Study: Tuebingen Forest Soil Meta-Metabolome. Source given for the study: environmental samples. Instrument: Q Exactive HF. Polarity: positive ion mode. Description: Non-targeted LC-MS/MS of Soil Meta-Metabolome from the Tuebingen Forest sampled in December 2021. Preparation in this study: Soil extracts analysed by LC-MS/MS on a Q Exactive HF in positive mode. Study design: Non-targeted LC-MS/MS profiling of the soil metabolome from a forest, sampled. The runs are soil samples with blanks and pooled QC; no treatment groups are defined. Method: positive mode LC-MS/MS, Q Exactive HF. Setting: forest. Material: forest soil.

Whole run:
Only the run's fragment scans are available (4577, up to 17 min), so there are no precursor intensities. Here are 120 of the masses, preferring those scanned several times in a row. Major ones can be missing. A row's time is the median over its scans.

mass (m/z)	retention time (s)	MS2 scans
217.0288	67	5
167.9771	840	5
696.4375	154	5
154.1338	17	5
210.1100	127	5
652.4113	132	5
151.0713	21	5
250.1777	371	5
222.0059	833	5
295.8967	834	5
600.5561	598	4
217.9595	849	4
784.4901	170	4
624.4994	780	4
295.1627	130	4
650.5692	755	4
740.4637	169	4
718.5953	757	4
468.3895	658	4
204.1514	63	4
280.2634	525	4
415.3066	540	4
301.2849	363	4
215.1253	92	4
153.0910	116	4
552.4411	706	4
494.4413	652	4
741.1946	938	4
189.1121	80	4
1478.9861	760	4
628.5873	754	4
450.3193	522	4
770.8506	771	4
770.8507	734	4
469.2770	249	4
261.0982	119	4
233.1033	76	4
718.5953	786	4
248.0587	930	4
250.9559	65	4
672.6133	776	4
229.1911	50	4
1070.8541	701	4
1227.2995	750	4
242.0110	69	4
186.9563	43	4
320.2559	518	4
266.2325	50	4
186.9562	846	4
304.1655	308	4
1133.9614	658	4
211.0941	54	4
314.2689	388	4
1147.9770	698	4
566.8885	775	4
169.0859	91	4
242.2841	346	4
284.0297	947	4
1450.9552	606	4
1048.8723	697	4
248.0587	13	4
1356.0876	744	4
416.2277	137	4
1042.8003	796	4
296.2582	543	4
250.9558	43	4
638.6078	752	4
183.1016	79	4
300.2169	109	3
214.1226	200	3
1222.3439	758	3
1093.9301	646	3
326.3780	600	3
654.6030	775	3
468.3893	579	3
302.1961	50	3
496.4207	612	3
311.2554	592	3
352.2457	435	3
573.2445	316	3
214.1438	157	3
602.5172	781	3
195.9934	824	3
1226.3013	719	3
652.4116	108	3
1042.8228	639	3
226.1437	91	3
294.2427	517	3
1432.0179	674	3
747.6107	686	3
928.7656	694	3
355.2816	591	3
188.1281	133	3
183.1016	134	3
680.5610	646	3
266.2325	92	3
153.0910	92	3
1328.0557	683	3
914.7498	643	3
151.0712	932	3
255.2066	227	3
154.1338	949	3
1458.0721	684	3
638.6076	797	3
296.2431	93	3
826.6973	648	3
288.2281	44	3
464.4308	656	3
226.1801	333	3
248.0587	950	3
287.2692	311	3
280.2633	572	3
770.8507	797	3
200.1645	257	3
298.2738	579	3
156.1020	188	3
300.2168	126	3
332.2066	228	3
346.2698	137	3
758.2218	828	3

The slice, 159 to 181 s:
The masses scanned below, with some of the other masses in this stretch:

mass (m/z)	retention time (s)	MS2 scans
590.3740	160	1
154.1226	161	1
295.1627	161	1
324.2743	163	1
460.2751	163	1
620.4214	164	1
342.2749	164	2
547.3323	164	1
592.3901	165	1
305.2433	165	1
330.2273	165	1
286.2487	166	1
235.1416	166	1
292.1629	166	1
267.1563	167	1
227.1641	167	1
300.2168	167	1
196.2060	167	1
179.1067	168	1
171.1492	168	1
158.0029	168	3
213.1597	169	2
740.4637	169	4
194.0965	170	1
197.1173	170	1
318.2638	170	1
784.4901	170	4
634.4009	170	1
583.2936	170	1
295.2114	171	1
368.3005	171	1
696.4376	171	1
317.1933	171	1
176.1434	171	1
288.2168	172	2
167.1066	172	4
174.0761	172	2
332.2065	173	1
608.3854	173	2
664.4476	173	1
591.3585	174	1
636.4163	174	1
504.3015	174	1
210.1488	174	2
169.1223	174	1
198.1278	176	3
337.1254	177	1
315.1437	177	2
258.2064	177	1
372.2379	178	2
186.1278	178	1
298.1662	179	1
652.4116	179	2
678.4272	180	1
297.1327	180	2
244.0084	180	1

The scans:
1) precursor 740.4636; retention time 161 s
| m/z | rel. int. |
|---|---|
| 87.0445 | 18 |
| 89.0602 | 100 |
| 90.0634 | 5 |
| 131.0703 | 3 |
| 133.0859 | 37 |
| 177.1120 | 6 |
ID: [M+NH4]+ of C32H66O17, probably HO-PEG16-OH, OCCOCCOCCOCCOCCOCCOCCOCCOCCOCCOCCOCCOCCOCCOCCOCCO. Confidence 0.84. Likely class: Organooxygen compounds.
Ranked candidates for C32H66O17 [M+NH4]+:
HO-PEG16-OH, OCCOCCOCCOCCOCCOCCOCCOCCOCCOCCOCCOCCOCCOCCOCCOCCO 0.84
other 0.16
Annotated peaks:
87.0445: C4H7O2+
89.0602: C4H9O2+ from *CCOCCO
133.0859: C6H13O3+ from *CCOCCOCCO
177.1120: C8H17O4+ from *CCOCCOCCOCCO

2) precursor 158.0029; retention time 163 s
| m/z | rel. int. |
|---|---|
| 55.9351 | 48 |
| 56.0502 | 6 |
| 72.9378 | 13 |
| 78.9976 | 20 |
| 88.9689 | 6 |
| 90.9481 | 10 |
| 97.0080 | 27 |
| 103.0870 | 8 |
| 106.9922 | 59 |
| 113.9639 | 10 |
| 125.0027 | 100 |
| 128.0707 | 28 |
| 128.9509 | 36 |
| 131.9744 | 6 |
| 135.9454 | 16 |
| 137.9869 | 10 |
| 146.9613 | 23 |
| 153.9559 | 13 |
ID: No confident formula. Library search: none.

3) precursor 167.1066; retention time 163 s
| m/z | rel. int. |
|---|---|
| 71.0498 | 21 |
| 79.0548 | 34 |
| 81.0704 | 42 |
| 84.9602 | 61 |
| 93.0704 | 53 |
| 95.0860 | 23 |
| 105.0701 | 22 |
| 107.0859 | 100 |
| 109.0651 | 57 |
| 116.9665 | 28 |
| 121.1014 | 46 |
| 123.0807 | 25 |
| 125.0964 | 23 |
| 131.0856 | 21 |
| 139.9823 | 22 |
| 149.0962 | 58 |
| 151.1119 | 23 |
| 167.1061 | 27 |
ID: Likely formula C10H14O2 ([M+H]+, ion C10H15O2+). Confidence 0.91.
Ranked candidates for C10H14O2 [M+H]+:
suspensolide, CC1=CCOC(=O)CC=CCC1 0.04
5-[(1E,3E)-hexa-1,3-dienyl]oxolan-2-one, CCC=CC=CC1CCC(=O)O1 0.04
9-oxodeca-2,7-dienal, CC(=O)C=CCCCC=CC=O 0.04
other 0.88
Annotated peaks:
71.0498: C4H7O+ (loss of C6H8O)
79.0548: C6H7+ (loss of C4H8O2)
81.0704: C6H9+ (loss of C4H6O2)
93.0704: C7H9+ (loss of C3H6O2)
95.0860: C7H11+ (loss of C3H4O2)
105.0701: C8H9+ (loss of C2H6O2)
107.0859: C8H11+ (loss of C2H4O2)
109.0651: C7H9O+ (loss of C3H6O)
121.1014: C9H13+ (loss of CH2O2)
123.0807: C8H11O+ (loss of C2H4O)
125.0964: C8H13O+ (loss of C2H2O)
131.0856: C10H11+ (loss of 2 H2O)
149.0962: C10H13O+ (loss of H2O)
167.1061: precursor

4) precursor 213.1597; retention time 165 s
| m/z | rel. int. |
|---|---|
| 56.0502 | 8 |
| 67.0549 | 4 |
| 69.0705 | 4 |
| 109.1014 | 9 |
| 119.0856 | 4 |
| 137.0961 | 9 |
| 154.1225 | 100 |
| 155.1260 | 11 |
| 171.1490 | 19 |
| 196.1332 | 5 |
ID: Tentative composition C11H21N2O2+. Confidence 0.84.
Annotated peaks:
56.0502: C3H6N+ (loss of C8H15NO2)
109.1014: C8H13+ (loss of C3H8N2O2)
137.0961: C9H13O+ (loss of C2H8N2O)
154.1225: C9H16NO+ (loss of C2H5NO)
171.1490: C9H19N2O+ (loss of C2H2O)
196.1332: C11H18NO2+ (loss of NH3)

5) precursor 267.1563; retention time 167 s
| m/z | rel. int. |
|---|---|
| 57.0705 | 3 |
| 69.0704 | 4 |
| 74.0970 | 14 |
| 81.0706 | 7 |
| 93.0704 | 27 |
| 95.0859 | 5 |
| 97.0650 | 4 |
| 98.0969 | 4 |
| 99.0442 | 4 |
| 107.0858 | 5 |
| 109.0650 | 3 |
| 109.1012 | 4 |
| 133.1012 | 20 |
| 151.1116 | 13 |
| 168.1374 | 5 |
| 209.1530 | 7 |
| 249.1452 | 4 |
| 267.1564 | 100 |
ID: Low-mass fragments fit 109.1012 C8H13+, 99.0442 C5H7O2+, 98.0969 C6H12N+, 97.0650 C6H9O+, 95.0859 C7H11+, 81.0706 C6H9+, 74.0970 C4H12N+, 69.0704 C5H9+, 57.0705 C4H9+. No confident formula. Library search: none.

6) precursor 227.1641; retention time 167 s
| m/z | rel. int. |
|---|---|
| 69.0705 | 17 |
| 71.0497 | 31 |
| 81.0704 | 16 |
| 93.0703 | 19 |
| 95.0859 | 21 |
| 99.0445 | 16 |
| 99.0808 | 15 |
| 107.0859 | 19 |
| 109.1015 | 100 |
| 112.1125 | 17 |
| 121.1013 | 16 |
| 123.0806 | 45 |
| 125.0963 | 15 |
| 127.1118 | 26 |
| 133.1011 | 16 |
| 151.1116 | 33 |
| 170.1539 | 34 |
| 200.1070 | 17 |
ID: Likely formula C13H22O3 ([M+H]+, ion C13H23O3+). Confidence 0.87.
Ranked candidates for C13H22O3 [M+H]+:
6,6-dimethyl-2,5,10-undecanetrione, CC(=O)CCCC(C)(C)C(=O)CCC(C)=O 0.19
other 0.81
Annotated peaks:
69.0705: C5H9+ (loss of C8H14O3)
71.0497: C4H7O+ (loss of C9H16O2)
81.0704: C6H9+ (loss of C7H14O3)
93.0703: C7H9+ (loss of C6H14O3)
95.0859: C7H11+ (loss of C6H12O3)
99.0445: C5H7O2+ (loss of C8H16O)
99.0808: C6H11O+ (loss of C7H12O2)
107.0859: C8H11+ (loss of C5H12O3)
109.1015: C8H13+ (loss of C5H10O3)
121.1013: C9H13+ (loss of C4H10O3)
123.0806: C8H11O+ (loss of C5H12O2)
125.0963: C8H13O+ (loss of C5H10O2)
127.1118: C8H15O+ (loss of C5H8O2)
133.1011: C10H13+
151.1116: C10H15O+ (loss of C3H8O2)

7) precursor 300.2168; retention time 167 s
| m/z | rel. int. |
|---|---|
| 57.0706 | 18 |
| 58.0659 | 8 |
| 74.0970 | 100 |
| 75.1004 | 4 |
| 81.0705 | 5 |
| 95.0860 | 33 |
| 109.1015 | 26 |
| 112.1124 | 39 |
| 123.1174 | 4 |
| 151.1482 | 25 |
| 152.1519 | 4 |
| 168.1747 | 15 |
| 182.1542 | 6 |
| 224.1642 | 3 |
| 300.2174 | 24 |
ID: Ion formula C16H30NO4+; adduct and structure open. Confidence 0.97.
Annotated peaks:
57.0706: C4H9+
58.0659: C3H8N+
74.0970: C4H12N+
81.0705: C6H9+
95.0860: C7H11+
109.1015: C8H13+ (loss of C8H17NO4)
112.1124: C7H14N+ (loss of C9H16O4)
123.1174: C9H15+ (loss of C7H15NO4)
151.1482: C11H19+ (loss of C5H11NO4)
168.1747: C11H22N+ (loss of C5H8O4)
182.1542: C11H20NO+ (loss of C5H10O3)
300.2174: precursor

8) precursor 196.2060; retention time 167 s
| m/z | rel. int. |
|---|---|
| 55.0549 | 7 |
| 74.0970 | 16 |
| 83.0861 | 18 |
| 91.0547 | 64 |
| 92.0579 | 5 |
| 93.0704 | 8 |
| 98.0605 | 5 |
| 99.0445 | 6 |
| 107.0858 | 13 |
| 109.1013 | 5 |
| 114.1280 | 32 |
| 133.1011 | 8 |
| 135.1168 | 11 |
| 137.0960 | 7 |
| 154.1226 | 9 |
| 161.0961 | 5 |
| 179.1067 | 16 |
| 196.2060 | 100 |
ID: Tentative composition C13H26N+.

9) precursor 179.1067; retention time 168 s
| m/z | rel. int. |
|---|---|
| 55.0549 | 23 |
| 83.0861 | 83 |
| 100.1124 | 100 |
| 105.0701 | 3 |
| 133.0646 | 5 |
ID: Ion formula C11H15O2+; adduct and structure open. Confidence 0.99.
Annotated peaks:
55.0549: C4H7+ (loss of C7H8O2)
83.0861: C6H11+ (loss of C5H4O2)
133.0646: C9H9O+ (loss of C2H6O)

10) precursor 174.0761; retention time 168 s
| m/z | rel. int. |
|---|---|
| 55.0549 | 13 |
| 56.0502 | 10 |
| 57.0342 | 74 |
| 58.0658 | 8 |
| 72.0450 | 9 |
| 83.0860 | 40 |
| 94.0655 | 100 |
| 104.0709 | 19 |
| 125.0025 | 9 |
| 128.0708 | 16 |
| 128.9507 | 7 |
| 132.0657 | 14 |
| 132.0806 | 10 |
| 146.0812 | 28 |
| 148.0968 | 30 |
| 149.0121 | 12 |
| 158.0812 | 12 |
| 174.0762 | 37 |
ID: Ion formula C7H12NO4+; adduct and structure open. Confidence 0.98.
Annotated peaks:
55.0549: C4H7+ (loss of C3H5NO4)
56.0502: C3H6N+ (loss of C4H6O4)
57.0342: C3H5O+ (loss of C4H7NO3)
58.0658: C3H8N+ (loss of C4H4O4)
72.0450: C3H6NO+ (loss of C4H6O3)
83.0860: C6H11+ (loss of CHNO4)
94.0655: C6H8N+ (loss of CH4O4)
104.0709: C4H10NO2+ (loss of C3H2O2)
128.0708: C6H10NO2+ (loss of CH2O2)
132.0657: C5H10NO3+ (loss of C2H2O)
146.0812: C6H12NO3+ (loss of CO)
174.0762: precursor

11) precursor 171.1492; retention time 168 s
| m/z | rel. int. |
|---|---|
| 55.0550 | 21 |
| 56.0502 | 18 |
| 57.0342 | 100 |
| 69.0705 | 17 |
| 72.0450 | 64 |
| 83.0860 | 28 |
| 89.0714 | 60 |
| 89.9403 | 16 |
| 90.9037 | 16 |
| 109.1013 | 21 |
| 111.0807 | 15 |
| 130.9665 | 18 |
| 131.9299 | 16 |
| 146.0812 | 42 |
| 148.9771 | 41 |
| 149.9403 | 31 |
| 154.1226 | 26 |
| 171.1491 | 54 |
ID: Likely formula C9H18N2O ([M+H]+, ion C9H19N2O+). Confidence 0.78.
Annotated peaks:
55.0550: C4H7+ (loss of C5H12N2O)
56.0502: C3H6N+ (loss of C6H13NO)
57.0342: C3H5O+ (loss of C6H14N2)
69.0705: C5H9+ (loss of C4H10N2O)
72.0450: C3H6NO+ (loss of C6H13N)
83.0860: C6H11+ (loss of C3H8N2O)
89.0714: C3H9N2O+ (loss of C6H10)
109.1013: C8H13+ (loss of CH6N2O)
111.0807: C7H11O+ (loss of C2H8N2)
154.1226: C9H16NO+ (loss of NH3)
171.1491: precursor

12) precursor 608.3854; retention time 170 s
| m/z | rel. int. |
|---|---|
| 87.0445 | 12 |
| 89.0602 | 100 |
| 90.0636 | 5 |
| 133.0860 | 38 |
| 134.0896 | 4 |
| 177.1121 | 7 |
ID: C26H54O14, [M+NH4]+: HO-PEG13-OH or an isomer (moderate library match). OCCOCCOCCOCCOCCOCCOCCOCCOCCOCCOCCOCCOCCO.
Annotated peaks:
87.0445: C4H7O2+
89.0602: C4H9O2+
133.0860: C6H13O3+
177.1121: C8H17O4+

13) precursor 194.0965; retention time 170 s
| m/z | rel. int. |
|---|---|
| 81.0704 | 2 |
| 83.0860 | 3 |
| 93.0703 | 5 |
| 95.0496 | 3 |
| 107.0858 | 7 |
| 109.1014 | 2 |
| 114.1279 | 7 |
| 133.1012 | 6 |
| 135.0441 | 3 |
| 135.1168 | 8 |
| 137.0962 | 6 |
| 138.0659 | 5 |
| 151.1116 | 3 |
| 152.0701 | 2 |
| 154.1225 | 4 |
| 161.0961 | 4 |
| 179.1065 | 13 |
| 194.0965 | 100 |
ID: Low-mass fragments fit 83.0860 C6H11+. No confident formula. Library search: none.

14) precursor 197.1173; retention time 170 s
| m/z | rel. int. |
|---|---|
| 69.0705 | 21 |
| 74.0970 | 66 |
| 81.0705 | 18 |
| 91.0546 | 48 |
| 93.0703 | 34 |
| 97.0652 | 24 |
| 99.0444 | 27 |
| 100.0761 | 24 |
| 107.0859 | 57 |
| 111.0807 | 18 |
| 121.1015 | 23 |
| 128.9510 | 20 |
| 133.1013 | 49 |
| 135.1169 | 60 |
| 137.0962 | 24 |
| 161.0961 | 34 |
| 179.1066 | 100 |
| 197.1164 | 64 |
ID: Likely formula C11H16O3 ([M+H]+, ion C11H17O3+). Confidence 0.84.
Ranked candidates for C11H16O3 [M+H]+:
Loliolide, CC1(C)CC(O)CC2(C)OC(=O)C=C12 0.16
[(2Z,7E)-9-oxonona-2,7-dienyl] acetate, CC(=O)OCC=CCCCC=CC=O 0.03
other 0.81
Annotated peaks:
69.0705: C5H9+ (loss of C6H8O3)
81.0705: C6H9+ (loss of C5H8O3)
91.0546: C7H7+ (loss of C4H10O3)
93.0703: C7H9+ (loss of C4H8O3)
97.0652: C6H9O+ (loss of C5H8O2)
99.0444: C5H7O2+ (loss of C6H10O)
107.0859: C8H11+ (loss of C3H6O3)
111.0807: C7H11O+ (loss of C4H6O2)
121.1015: C9H13+ (loss of C2H4O3)
133.1013: C10H13+ (loss of CH2O2 + H2O)
135.1169: C10H15+ (loss of CH2O3)
137.0962: C9H13O+ (loss of C2H4O2)
161.0961: C11H13O+ (loss of 2 H2O)
179.1066: C11H15O2+ (loss of H2O)
197.1164: precursor

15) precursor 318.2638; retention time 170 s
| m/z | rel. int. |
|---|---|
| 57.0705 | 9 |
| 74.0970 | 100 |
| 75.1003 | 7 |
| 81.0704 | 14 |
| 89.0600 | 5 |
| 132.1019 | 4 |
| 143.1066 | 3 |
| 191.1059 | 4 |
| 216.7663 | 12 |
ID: Formula candidates: C17H36NO4+ 0.67. If C17H36NO4+: assigned ions: 81.0704 C6H9+, 57.0705 C4H9+. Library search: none. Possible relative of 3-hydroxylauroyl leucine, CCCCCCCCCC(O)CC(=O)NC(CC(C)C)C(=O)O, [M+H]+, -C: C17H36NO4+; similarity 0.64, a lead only.

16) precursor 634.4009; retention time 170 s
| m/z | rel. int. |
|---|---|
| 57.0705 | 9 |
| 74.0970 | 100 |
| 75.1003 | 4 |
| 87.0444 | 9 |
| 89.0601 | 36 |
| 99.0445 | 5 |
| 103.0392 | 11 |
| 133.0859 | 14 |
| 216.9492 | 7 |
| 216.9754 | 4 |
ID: Tentative composition C28H60NO14+. Another ion of the same compound would help confirm this. Confidence 0.50.
Annotated peaks:
57.0705: C4H9+
74.0970: C4H12N+
87.0444: C4H7O2+
89.0601: C4H9O2+
99.0445: C5H7O2+
103.0392: C4H7O3+
133.0859: C6H13O3+

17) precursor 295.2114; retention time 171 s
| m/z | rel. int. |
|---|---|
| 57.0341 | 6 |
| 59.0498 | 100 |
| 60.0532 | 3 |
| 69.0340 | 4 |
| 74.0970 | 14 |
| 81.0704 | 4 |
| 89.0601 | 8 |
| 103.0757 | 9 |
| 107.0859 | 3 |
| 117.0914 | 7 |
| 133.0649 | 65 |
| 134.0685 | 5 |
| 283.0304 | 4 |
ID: Likely formula C14H30O6 ([M+H]+, ion C14H31O6+). Confidence 0.93. Likely class: Organooxygen compounds.
Annotated peaks:
57.0341: C3H5O+
59.0498: C3H7O+
89.0601: C4H9O2+
103.0757: C5H11O2+ (loss of C9H20O4)
117.0914: C6H13O2+ (loss of C8H18O4)
133.0649: C9H9O+

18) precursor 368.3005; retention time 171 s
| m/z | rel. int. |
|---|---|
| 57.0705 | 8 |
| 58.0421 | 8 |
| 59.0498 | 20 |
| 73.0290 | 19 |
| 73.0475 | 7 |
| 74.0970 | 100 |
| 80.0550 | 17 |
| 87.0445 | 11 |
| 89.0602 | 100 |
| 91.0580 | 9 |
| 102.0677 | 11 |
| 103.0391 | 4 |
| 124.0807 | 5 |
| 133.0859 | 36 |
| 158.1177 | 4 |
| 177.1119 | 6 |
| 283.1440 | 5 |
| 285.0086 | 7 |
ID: Low-mass fragments fit 133.0859 C6H13O3+, 89.0602 C4H9O2+, 87.0445 C4H7O2+, 74.0970 C4H12N+, 73.0290 C3H5O2+, 59.0498 C3H7O+, 57.0705 C4H9+. Commonly read as 133.0859 (polyethylene glycol unit), 89.0602 (polyethylene glycol unit), though other structures fit. No confident formula. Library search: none.

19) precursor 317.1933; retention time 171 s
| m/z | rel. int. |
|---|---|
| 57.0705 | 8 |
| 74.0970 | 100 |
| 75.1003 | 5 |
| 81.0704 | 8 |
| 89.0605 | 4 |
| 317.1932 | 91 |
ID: Comes out with scan 17, and the two masses fit one molecule, C14H30O6, as [M+H]+ there and [M+Na]+ here. Without that clue: Low-mass fragments fit 81.0704 C6H9+, 74.0970 C4H12N+, 57.0705 C4H9+. No confident formula. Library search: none.

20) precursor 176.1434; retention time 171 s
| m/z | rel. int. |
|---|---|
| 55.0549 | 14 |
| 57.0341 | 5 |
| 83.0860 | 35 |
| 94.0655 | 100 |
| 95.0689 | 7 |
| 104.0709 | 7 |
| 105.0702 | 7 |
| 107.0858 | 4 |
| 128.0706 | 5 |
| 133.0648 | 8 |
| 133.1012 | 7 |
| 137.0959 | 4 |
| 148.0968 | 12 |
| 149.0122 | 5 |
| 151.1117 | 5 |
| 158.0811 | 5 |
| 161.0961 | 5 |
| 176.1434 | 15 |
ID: Ion formula C12H18N+; adduct and structure open. Confidence 0.97.
Annotated peaks:
55.0549: C4H7+ (loss of C8H11N)
83.0860: C6H11+ (loss of C6H7N)
94.0655: C6H8N+ (loss of C6H10)
105.0702: C8H9+ (loss of C4H9N)
133.1012: C10H13+ (loss of C2H5N)
176.1434: precursor

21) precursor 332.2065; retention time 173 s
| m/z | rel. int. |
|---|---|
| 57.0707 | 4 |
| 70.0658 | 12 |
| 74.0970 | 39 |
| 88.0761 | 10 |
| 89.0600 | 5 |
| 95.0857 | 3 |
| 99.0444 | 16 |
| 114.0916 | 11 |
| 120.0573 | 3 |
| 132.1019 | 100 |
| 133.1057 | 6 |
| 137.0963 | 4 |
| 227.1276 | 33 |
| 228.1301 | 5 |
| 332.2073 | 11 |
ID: Ion formula C16H30NO6+; adduct and structure open. Confidence 0.92.
Annotated peaks:
89.0600: C4H9O2+
99.0444: C5H7O2+
227.1276: C12H19O4+ (loss of C4H11NO2)
332.2073: precursor

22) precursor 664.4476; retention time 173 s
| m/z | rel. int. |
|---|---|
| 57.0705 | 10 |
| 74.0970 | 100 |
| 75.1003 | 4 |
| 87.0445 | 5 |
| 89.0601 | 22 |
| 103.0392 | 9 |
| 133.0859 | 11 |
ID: Low-mass fragments fit 133.0859 C6H13O3+, 103.0392 C4H7O3+, 89.0601 C4H9O2+, 87.0445 C4H7O2+, 74.0970 C4H12N+, 57.0705 C4H9+. Commonly read as 89.0601 (polyethylene glycol unit), though other structures fit. No confident formula. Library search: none.

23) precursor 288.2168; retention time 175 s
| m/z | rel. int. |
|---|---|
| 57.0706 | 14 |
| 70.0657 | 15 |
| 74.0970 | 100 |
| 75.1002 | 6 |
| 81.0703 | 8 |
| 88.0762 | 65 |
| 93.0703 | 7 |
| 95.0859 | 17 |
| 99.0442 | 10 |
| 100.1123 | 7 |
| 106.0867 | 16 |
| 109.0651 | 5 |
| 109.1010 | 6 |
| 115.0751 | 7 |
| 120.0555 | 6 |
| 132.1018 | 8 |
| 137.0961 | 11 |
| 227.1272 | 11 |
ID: Ion formula C15H30NO4+; adduct and structure open. Confidence 1.00.
Annotated peaks:
57.0706: C4H9+
81.0703: C6H9+
93.0703: C7H9+
95.0859: C7H11+ (loss of C8H19NO4)
99.0442: C5H7O2+ (loss of C10H23NO2)
109.0651: C7H9O+
109.1010: C8H13+ (loss of C7H17NO4)
115.0751: C6H11O2+ (loss of C9H19NO2)
137.0961: C9H13O+

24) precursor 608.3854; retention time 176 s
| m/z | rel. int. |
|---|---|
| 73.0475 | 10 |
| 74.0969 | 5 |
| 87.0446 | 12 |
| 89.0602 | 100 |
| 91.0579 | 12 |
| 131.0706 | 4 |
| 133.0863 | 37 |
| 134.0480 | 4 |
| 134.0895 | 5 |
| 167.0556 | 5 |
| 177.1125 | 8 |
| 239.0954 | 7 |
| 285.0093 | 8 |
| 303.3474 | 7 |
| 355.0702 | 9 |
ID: Best structure, with high confidence: HO-PEG13-OH, OCCOCCOCCOCCOCCOCCOCCOCCOCCOCCOCCOCCOCCO (C26H54O14, [M+NH4]+). Confidence 0.94. Likely class: Organooxygen compounds.
Ranked candidates for C26H54O14 [M+NH4]+:
HO-PEG13-OH, OCCOCCOCCOCCOCCOCCOCCOCCOCCOCCOCCOCCOCCO 0.94
other 0.06
Annotated peaks:
87.0446: C4H7O2+
89.0602: C4H9O2+ from *CCOCCO
131.0706: C6H11O3+
133.0863: C6H13O3+ from *CCOCCOCCO
167.0556: C5H11O6+
177.1125: C8H17O4+ from *CCOCCOCCOCCO

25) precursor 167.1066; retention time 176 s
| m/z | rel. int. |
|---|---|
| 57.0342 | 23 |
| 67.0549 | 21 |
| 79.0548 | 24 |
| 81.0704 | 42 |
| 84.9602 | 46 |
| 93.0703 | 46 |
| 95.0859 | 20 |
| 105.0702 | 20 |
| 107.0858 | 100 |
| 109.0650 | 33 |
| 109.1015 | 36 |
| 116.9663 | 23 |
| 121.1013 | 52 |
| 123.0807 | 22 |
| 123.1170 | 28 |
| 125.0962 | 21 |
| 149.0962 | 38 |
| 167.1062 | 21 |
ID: Ion formula C10H15O2+; adduct and structure open. Confidence 1.00.
Annotated peaks:
57.0342: C3H5O+ (loss of C7H10O)
67.0549: C5H7+ (loss of C5H8O2)
79.0548: C6H7+ (loss of C4H8O2)
81.0704: C6H9+ (loss of C4H6O2)
93.0703: C7H9+ (loss of C3H6O2)
95.0859: C7H11+ (loss of C3H4O2)
105.0702: C8H9+ (loss of C2H6O2)
107.0858: C8H11+ (loss of C2H4O2)
109.0650: C7H9O+ (loss of C3H6O)
109.1015: C8H13+ (loss of C2H2O2)
121.1013: C9H13+ (loss of CH2O2)
123.0807: C8H11O+ (loss of C2H4O)
123.1170: C9H15+ (loss of CO2)
125.0962: C8H13O+ (loss of C2H2O)
149.0962: C10H13O+ (loss of H2O)
167.1062: precursor

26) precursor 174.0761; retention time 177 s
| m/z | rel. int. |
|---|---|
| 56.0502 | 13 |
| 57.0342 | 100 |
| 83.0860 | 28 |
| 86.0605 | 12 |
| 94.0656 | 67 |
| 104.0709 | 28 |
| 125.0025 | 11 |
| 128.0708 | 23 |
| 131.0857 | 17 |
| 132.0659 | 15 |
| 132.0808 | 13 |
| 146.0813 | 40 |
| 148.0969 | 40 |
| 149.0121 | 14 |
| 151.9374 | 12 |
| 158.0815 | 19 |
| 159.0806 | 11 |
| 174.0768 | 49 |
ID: Ion formula C7H12NO4+; adduct and structure open. Confidence 0.98.
Annotated peaks:
56.0502: C3H6N+ (loss of C4H6O4)
57.0342: C3H5O+ (loss of C4H7NO3)
83.0860: C6H11+ (loss of CHNO4)
86.0605: C4H8NO+ (loss of C3H4O3)
94.0656: C6H8N+ (loss of CH4O4)
104.0709: C4H10NO2+ (loss of C3H2O2)
128.0708: C6H10NO2+ (loss of CH2O2)
132.0659: C5H10NO3+ (loss of C2H2O)
146.0813: C6H12NO3+ (loss of CO)
174.0768: precursor

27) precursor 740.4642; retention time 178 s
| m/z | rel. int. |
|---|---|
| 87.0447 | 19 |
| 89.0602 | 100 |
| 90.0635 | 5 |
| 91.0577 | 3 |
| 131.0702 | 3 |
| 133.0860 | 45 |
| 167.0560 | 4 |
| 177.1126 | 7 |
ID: [M+NH4]+ of C32H66O17, probably HO-PEG16-OH, OCCOCCOCCOCCOCCOCCOCCOCCOCCOCCOCCOCCOCCOCCOCCOCCO. Confidence 0.83. Likely class: Organooxygen compounds.
Ranked candidates for C32H66O17 [M+NH4]+:
HO-PEG16-OH, OCCOCCOCCOCCOCCOCCOCCOCCOCCOCCOCCOCCOCCOCCOCCOCCO 0.83
other 0.17
Annotated peaks:
87.0447: C4H7O2+
89.0602: C4H9O2+ from *CCOCCO
133.0860: C6H13O3+ from *CCOCCOCCO
177.1126: C8H17O4+ from *CCOCCOCCOCCO

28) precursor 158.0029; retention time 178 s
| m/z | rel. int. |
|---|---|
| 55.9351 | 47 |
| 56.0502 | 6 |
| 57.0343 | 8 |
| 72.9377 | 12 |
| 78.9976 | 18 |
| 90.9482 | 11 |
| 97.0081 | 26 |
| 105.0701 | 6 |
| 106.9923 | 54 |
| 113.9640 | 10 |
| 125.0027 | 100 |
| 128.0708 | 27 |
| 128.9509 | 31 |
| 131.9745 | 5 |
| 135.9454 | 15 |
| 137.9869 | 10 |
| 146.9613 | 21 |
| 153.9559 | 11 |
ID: No confident formula. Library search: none.

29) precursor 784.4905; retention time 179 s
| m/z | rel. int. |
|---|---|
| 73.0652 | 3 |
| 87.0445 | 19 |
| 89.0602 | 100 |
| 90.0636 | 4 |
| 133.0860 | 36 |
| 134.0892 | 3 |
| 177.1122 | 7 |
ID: [M+NH4]+ of C34H70O18, probably HO-PEG17-OH, OCCOCCOCCOCCOCCOCCOCCOCCOCCOCCOCCOCCOCCOCCOCCOCCOCCO. Confidence 0.87. Likely class: Organooxygen compounds.
Ranked candidates for C34H70O18 [M+NH4]+:
HO-PEG17-OH, OCCOCCOCCOCCOCCOCCOCCOCCOCCOCCOCCOCCOCCOCCOCCOCCOCCO 0.87
other 0.13
Annotated peaks:
87.0445: C4H7O2+
89.0602: C4H9O2+ from *CCOCCO
133.0860: C6H13O3+ from *CCOCCOCCO
177.1122: C8H17O4+ from *CCOCCOCCOCCO

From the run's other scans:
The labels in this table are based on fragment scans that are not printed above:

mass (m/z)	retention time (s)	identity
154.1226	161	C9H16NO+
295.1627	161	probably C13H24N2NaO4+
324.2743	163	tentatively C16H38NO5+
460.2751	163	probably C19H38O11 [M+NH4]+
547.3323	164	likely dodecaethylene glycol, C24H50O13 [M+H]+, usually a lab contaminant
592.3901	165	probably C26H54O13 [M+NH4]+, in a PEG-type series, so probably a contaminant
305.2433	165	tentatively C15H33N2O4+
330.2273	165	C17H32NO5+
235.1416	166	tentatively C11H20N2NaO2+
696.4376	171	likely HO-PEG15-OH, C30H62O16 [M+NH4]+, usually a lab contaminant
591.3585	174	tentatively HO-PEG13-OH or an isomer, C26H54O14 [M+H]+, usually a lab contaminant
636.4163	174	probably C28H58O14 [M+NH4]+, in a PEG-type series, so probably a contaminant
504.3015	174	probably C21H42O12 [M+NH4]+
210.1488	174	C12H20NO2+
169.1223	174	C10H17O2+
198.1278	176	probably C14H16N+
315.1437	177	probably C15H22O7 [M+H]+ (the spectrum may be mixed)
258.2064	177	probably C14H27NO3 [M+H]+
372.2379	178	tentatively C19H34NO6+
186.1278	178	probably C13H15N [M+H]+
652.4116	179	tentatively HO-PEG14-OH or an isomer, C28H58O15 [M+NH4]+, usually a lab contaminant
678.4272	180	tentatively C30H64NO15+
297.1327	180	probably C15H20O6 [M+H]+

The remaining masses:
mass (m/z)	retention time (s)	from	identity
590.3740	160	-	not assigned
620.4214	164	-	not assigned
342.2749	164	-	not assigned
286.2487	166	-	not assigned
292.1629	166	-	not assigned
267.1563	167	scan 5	not assigned
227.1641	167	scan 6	probably C13H22O3 [M+H]+
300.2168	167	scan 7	C16H30NO4+
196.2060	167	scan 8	tentatively C13H26N+
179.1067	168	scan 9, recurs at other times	C11H15O2+ (perhaps background, or a peak's tail)
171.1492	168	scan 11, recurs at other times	probably C9H18N2O [M+H]+ (perhaps background, or a peak's tail)
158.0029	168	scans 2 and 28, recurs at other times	not assigned (perhaps background, or a peak's tail)
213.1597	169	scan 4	tentatively C11H21N2O2+
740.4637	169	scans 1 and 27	likely HO-PEG16-OH, C32H66O17 [M+NH4]+, usually a lab contaminant
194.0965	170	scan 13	not assigned
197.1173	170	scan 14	probably C11H16O3 [M+H]+
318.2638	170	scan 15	not assigned
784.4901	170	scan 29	likely HO-PEG17-OH, C34H70O18 [M+NH4]+, usually a lab contaminant
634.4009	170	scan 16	tentatively C28H60NO14+
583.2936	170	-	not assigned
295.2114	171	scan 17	probably C14H30O6 [M+H]+
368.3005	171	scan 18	not assigned
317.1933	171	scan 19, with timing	probably [M+Na]+ of the molecule that gives 295.2114 (C14H30O6)
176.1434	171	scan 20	C12H18N+
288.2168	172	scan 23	C15H30NO4+
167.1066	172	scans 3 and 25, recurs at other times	probably C10H14O2 [M+H]+ (perhaps background, or a peak's tail)
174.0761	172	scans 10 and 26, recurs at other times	C7H12NO4+ (perhaps background, or a peak's tail)
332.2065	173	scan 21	C16H30NO6+
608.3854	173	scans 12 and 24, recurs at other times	HO-PEG13-OH, C26H54O14 [M+NH4]+, usually a lab contaminant (perhaps background, or a peak's tail)
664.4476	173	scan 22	not assigned
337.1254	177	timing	probably [M+Na]+ of the molecule that gives 315.1437 (C15H22O7)
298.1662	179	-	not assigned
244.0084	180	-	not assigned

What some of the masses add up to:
- At 171 s, 2 masses probably come from one molecule, C14H30O6: 295.2114 [M+H]+ and 317.1933 [M+Na]+.
- At 177 s, 2 masses probably come from one molecule, C15H22O7: 315.1437 [M+H]+ and 337.1254 [M+Na]+.